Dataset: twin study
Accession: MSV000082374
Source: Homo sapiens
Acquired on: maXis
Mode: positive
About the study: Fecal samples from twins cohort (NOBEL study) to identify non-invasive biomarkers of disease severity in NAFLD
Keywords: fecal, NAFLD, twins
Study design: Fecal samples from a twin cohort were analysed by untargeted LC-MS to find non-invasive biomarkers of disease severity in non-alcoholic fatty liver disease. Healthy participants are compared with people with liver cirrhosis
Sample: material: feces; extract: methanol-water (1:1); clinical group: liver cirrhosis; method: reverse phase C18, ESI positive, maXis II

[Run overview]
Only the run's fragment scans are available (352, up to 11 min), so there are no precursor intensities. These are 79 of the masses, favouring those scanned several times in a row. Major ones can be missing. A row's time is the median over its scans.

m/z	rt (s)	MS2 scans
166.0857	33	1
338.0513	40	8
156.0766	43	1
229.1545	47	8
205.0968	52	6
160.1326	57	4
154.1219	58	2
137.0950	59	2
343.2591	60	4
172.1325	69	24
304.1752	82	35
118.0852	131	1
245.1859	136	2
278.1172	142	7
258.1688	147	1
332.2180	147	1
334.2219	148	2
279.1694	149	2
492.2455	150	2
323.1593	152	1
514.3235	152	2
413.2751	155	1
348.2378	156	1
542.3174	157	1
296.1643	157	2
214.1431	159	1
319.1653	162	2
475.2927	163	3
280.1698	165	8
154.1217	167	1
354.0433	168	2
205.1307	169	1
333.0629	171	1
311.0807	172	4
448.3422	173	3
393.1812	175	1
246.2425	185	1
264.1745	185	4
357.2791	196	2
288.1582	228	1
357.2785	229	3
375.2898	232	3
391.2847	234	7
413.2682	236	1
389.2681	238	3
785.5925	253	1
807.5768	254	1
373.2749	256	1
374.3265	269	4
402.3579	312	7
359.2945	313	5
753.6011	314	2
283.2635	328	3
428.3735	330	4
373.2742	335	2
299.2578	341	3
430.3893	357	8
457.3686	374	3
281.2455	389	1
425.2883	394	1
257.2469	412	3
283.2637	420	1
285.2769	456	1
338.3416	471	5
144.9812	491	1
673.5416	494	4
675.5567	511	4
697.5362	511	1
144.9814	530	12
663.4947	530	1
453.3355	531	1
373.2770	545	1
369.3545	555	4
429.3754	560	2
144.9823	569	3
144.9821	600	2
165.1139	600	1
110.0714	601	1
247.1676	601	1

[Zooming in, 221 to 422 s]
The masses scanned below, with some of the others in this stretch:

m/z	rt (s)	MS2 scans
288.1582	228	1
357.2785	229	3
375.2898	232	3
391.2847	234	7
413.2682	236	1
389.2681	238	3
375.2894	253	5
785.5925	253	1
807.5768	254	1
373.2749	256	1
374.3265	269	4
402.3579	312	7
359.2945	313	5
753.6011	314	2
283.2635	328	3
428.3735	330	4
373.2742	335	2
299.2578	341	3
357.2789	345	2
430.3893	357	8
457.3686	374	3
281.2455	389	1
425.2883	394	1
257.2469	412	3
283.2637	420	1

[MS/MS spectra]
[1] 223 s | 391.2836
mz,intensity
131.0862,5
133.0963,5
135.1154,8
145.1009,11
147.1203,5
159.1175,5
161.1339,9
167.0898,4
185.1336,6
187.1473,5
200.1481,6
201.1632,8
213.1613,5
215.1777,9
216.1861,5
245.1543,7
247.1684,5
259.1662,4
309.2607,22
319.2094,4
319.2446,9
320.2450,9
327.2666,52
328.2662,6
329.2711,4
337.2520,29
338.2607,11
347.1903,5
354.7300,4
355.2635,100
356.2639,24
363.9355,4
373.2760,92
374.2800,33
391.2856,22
[M+H]+ of C24H38O4; best candidate, uncertain: 12-Ketolithocholic acid, CC(CCC(=O)O)C1CCC2C3CCC4CC(O)CCC4(C)C3CC(=O)C12C.
Assigned peaks:
  135.1154 C10H15+
  145.1009 C11H13+
  187.1473 C14H19+
  201.1632 C15H21+
  215.1777 C16H23+
  245.1543 C16H21O2+
  247.1684 C16H23O2+
  327.2666 C23H35O+
  337.2520 C24H33O+
  338.2607 C24H34O+•
  355.2635 C24H35O2+
  391.2856 precursor
Ranked candidates for C24H38O4 [M+H]+:
  12-Ketolithocholic acid, CC(CCC(=O)O)C1CCC2C3CCC4CC(O)CCC4(C)C3CC(=O)C12C, p=0.58
  CC(CCC(=O)O)C1CCC2C3CCC4CCCCC4(C)C3C(=O)C(O)C12C, p=0.07
  3beta-Hydroxy-11-oxo-5beta-cholan-24-oic Acid, CC(CCC(=O)O)C1CCC2C3CCC4CC(O)CCC4(C)C3C(=O)CC12C, p=0.04
  3a,7k-chenodeoxy-cholic-acid, CC(CCC(=O)O)C1CCC2C3C(=O)CC4CC(O)CCC4(C)C3CCC12C, p=0.04
  7beta-Hydroxy-12-oxo-5beta-cholan-24-oic Acid, CC(CCC(=O)O)C1CCC2C3C(O)CC4CCCCC4(C)C3CC(=O)C12C, p=0.04
  something else, p=0.23

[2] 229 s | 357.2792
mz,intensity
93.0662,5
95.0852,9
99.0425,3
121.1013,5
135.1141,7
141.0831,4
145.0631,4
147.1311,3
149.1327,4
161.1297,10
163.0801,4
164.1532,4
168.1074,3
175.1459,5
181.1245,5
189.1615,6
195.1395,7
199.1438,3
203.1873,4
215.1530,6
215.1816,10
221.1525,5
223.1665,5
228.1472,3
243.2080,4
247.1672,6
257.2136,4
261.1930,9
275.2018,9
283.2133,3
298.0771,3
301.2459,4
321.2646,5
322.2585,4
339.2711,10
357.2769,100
Tentative composition C24H37O2+.

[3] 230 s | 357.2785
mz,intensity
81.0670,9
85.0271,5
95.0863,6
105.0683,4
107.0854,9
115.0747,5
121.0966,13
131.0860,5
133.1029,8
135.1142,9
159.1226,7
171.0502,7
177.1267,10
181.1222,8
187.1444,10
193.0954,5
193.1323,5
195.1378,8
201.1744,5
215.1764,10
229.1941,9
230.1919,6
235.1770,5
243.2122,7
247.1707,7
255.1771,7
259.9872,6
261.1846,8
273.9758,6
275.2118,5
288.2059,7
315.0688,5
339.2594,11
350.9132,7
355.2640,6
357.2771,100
Tentative composition C24H37O2+.

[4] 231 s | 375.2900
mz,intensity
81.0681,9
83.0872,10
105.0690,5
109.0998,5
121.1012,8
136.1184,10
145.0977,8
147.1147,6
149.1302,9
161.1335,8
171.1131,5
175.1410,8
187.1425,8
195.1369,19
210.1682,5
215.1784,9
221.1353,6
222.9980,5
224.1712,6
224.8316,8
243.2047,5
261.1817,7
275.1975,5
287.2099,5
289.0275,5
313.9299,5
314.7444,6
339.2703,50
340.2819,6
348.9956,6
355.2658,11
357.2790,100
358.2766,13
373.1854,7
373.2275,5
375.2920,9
Composition C24H39O3+; not identified further. A better scan would help confirm this.
Assigned peaks:
  105.0690 C8H9+
  109.0998 C8H13+
  121.1012 C9H13+
  195.1369 C12H19O2+
  215.1784 C16H23+
  357.2790 C24H37O2+
  375.2920 precursor

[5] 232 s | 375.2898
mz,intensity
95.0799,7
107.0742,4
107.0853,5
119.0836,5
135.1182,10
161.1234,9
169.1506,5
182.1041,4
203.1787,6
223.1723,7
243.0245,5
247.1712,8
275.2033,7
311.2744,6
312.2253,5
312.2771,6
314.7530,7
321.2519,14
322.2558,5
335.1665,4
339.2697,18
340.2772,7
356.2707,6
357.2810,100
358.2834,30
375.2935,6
Composition C24H39O3+; not identified further. A better scan would help confirm this.

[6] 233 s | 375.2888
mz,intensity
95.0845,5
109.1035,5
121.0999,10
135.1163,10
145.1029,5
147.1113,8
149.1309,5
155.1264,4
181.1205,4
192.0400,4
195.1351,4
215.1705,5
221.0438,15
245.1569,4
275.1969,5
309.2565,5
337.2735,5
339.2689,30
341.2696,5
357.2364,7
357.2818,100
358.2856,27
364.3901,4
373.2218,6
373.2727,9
Composition C24H39O3+; not identified further.

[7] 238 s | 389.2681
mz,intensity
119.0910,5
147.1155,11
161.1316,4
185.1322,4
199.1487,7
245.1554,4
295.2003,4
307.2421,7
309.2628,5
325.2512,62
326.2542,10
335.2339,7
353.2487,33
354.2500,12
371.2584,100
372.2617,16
[M+H]+ of C24H36O4; a weak lead is 3,12-Diketocholanic acid, CC(CCC(=O)O)C1CCC2C3CCC4CC(=O)CCC4(C)C3CC(=O)C12C or something close to it. Likely class: Steroids and steroid derivatives.
Assigned peaks:
  147.1155 C11H15+
  161.1316 C12H17+
  185.1322 C14H17+
  199.1487 C15H19+
  307.2421 C23H31+
  325.2512 C23H33O+
  335.2339 C24H31O+
  371.2584 C24H35O3+
Ranked candidates for C24H36O4 [M+H]+:
  3,12-Diketocholanic acid, CC(CCC(=O)O)C1CCC2C3CCC4CC(=O)CCC4(C)C3CC(=O)C12C, p=0.32
  7,12-Dioxo-5beta-cholan-24-oic acid, CC(CCC(=O)O)C1CCC2C3C(=O)CC4CCCCC4(C)C3CC(=O)C12C, p=0.05
  something else, p=0.63

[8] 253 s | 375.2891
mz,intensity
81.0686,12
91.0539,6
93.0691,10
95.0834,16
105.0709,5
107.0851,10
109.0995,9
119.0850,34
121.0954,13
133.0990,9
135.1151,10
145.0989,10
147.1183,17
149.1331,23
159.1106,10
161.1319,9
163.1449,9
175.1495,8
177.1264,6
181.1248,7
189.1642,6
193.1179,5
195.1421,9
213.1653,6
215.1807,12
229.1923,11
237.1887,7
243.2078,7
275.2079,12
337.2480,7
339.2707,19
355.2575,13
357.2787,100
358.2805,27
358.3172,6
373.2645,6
Composition C24H39O3+; not identified further. A better scan would help confirm this.

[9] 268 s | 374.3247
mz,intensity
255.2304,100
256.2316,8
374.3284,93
Candidate ion formulas, none certain: C21H44NO4+ 0.31. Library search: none.

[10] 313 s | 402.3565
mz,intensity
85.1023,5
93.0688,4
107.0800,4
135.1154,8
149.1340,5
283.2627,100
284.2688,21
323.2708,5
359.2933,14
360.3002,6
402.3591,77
[M]+ of C23H48NO4; a weak lead is 2-hexadecanoyloxyethyl-bis(2-hydroxyethyl)-methylazanium, CCCCCCCCCCCCCCCC(=O)OCC[N+](C)(CCO)CCO or something close to it. A better scan would help confirm this.
Assigned peaks:
  93.0688 C7H9+
  135.1154 C10H15+
  283.2627 C18H35O2+
  402.3591 precursor

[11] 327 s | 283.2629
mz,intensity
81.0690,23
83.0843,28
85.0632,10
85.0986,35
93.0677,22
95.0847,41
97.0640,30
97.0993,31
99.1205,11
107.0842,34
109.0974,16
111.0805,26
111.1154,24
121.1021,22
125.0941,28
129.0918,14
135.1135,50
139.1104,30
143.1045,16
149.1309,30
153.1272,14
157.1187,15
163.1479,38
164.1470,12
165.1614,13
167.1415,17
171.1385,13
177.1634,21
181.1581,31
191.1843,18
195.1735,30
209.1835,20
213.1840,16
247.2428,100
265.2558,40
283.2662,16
Composition C18H35O2+; not identified further.

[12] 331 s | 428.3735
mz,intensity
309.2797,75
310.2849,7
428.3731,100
Composition C25H50NO4+; not identified further. A better scan would help confirm this.
Assigned peaks:
  309.2797 C20H37O2+
  428.3731 precursor

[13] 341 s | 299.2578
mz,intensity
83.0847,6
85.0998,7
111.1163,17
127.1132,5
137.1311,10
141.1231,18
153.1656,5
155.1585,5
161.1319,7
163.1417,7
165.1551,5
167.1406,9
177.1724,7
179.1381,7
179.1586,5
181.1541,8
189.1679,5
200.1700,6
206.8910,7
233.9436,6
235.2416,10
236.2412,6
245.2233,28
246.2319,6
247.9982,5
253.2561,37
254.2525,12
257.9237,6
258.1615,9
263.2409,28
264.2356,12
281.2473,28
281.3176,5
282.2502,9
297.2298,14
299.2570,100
Composition C18H35O3+; not identified further.

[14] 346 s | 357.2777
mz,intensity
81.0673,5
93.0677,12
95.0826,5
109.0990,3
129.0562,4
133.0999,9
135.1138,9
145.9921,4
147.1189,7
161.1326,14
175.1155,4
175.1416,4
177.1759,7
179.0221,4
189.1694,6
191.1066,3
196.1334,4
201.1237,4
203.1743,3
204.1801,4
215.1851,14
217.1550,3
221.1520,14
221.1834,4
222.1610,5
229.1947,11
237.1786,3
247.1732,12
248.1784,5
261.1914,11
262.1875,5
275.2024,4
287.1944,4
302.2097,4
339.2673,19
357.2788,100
Composition C24H37O2+; not identified further.

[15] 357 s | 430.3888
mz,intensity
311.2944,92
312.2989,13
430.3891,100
[M]+ of C25H52NO4; a weak lead is bis(2-hydroxyethyl)-methyl-(2-octadecanoyloxyethyl)azanium, CCCCCCCCCCCCCCCCCC(=O)OCC[N+](C)(CCO)CCO or something close to it.
Assigned peaks:
  311.2944 C20H39O2+
  430.3891 precursor

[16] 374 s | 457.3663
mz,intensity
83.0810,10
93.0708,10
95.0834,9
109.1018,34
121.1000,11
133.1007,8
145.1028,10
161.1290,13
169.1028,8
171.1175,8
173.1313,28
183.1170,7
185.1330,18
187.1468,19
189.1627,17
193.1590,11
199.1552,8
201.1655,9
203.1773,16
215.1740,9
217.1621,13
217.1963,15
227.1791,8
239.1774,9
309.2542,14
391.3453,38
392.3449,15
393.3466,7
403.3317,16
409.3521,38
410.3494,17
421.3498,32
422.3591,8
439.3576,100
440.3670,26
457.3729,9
Tentative composition C30H49O3+. A better scan would help confirm this.
Assigned peaks:
  109.1018 C8H13+
  121.1000 C9H13+
  133.1007 C10H13+
  173.1313 C13H17+
  183.1170 C14H15+
  185.1330 C14H17+
  187.1468 C14H19+
  189.1627 C14H21+
  193.1590 C13H21O+
  227.1791 C17H23+
  239.1774 C18H23+
  392.3449 C29H44+•
  439.3576 C30H47O2+

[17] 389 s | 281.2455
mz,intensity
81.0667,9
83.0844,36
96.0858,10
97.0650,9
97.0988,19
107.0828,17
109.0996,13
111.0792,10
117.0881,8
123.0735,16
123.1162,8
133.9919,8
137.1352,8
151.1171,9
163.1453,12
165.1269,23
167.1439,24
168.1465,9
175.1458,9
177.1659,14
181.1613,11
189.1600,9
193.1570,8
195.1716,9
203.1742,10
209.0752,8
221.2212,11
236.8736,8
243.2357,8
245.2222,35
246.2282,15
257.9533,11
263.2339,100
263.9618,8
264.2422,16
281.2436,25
Tentative composition C18H33O2+.

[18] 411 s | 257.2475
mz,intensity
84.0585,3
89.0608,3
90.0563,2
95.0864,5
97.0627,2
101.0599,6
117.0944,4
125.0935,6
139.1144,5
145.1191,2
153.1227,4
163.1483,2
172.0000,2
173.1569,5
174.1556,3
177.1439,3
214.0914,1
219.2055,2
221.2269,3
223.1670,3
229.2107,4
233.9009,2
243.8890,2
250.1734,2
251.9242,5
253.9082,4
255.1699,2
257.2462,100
Ion C16H33O2+, likely [M+H]+ of C16H32O2; structure open.

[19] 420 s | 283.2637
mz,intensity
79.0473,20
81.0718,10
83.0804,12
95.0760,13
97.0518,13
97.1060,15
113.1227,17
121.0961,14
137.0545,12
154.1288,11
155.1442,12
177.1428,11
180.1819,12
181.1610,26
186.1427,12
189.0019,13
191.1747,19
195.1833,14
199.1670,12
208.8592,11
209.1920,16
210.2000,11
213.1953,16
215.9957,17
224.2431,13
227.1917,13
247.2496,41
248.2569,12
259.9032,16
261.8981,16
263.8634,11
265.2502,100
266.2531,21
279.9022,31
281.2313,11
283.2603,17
Tentative composition C18H35O2+. Some main peaks are unassigned, so the spectrum may be mixed.

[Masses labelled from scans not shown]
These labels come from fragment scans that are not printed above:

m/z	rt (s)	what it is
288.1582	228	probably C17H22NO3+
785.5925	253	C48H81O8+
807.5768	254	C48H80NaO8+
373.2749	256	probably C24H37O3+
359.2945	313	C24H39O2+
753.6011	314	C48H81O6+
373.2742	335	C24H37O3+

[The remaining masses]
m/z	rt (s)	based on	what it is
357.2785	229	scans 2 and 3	tentatively C24H37O2+
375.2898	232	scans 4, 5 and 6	probably C24H39O3+
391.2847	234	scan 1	tentatively 12-Ketolithocholic acid, C24H38O4 [M+H]+
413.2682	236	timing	probably [M+Na]+ of the molecule that gives 391.2847 (tentatively 12-Ketolithocholic acid)
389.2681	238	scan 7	tentatively 3,12-Diketocholanic acid or an isomer, C24H36O4 [M+H]+
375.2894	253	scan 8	probably C24H39O3+
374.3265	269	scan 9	not assigned
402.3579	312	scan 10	tentatively 2-hexadecanoyloxyethyl-bis(2-hydroxyethyl)-methylazanium or an isomer, C23H48NO4 [M]+, usually a lab contaminant
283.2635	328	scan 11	probably C18H35O2+
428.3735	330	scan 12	probably C25H50NO4+
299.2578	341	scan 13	probably C18H35O3+
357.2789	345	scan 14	probably C24H37O2+
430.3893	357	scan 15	tentatively bis(2-hydroxyethyl)-methyl-(2-octadecanoyloxyethyl)azanium or an isomer, C25H52NO4 [M]+, usually a lab contaminant
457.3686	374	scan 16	tentatively C30H49O3+
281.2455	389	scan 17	tentatively C18H33O2+
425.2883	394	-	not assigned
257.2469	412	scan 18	probably C16H32O2 [M+H]+
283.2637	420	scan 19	tentatively C18H35O2+ (the spectrum may be mixed)

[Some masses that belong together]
- At 234 s, 2 masses probably come from one molecule, tentatively 12-Ketolithocholic acid (C24H38O4): 391.2847 [M+H]+ and 413.2682 [M+Na]+.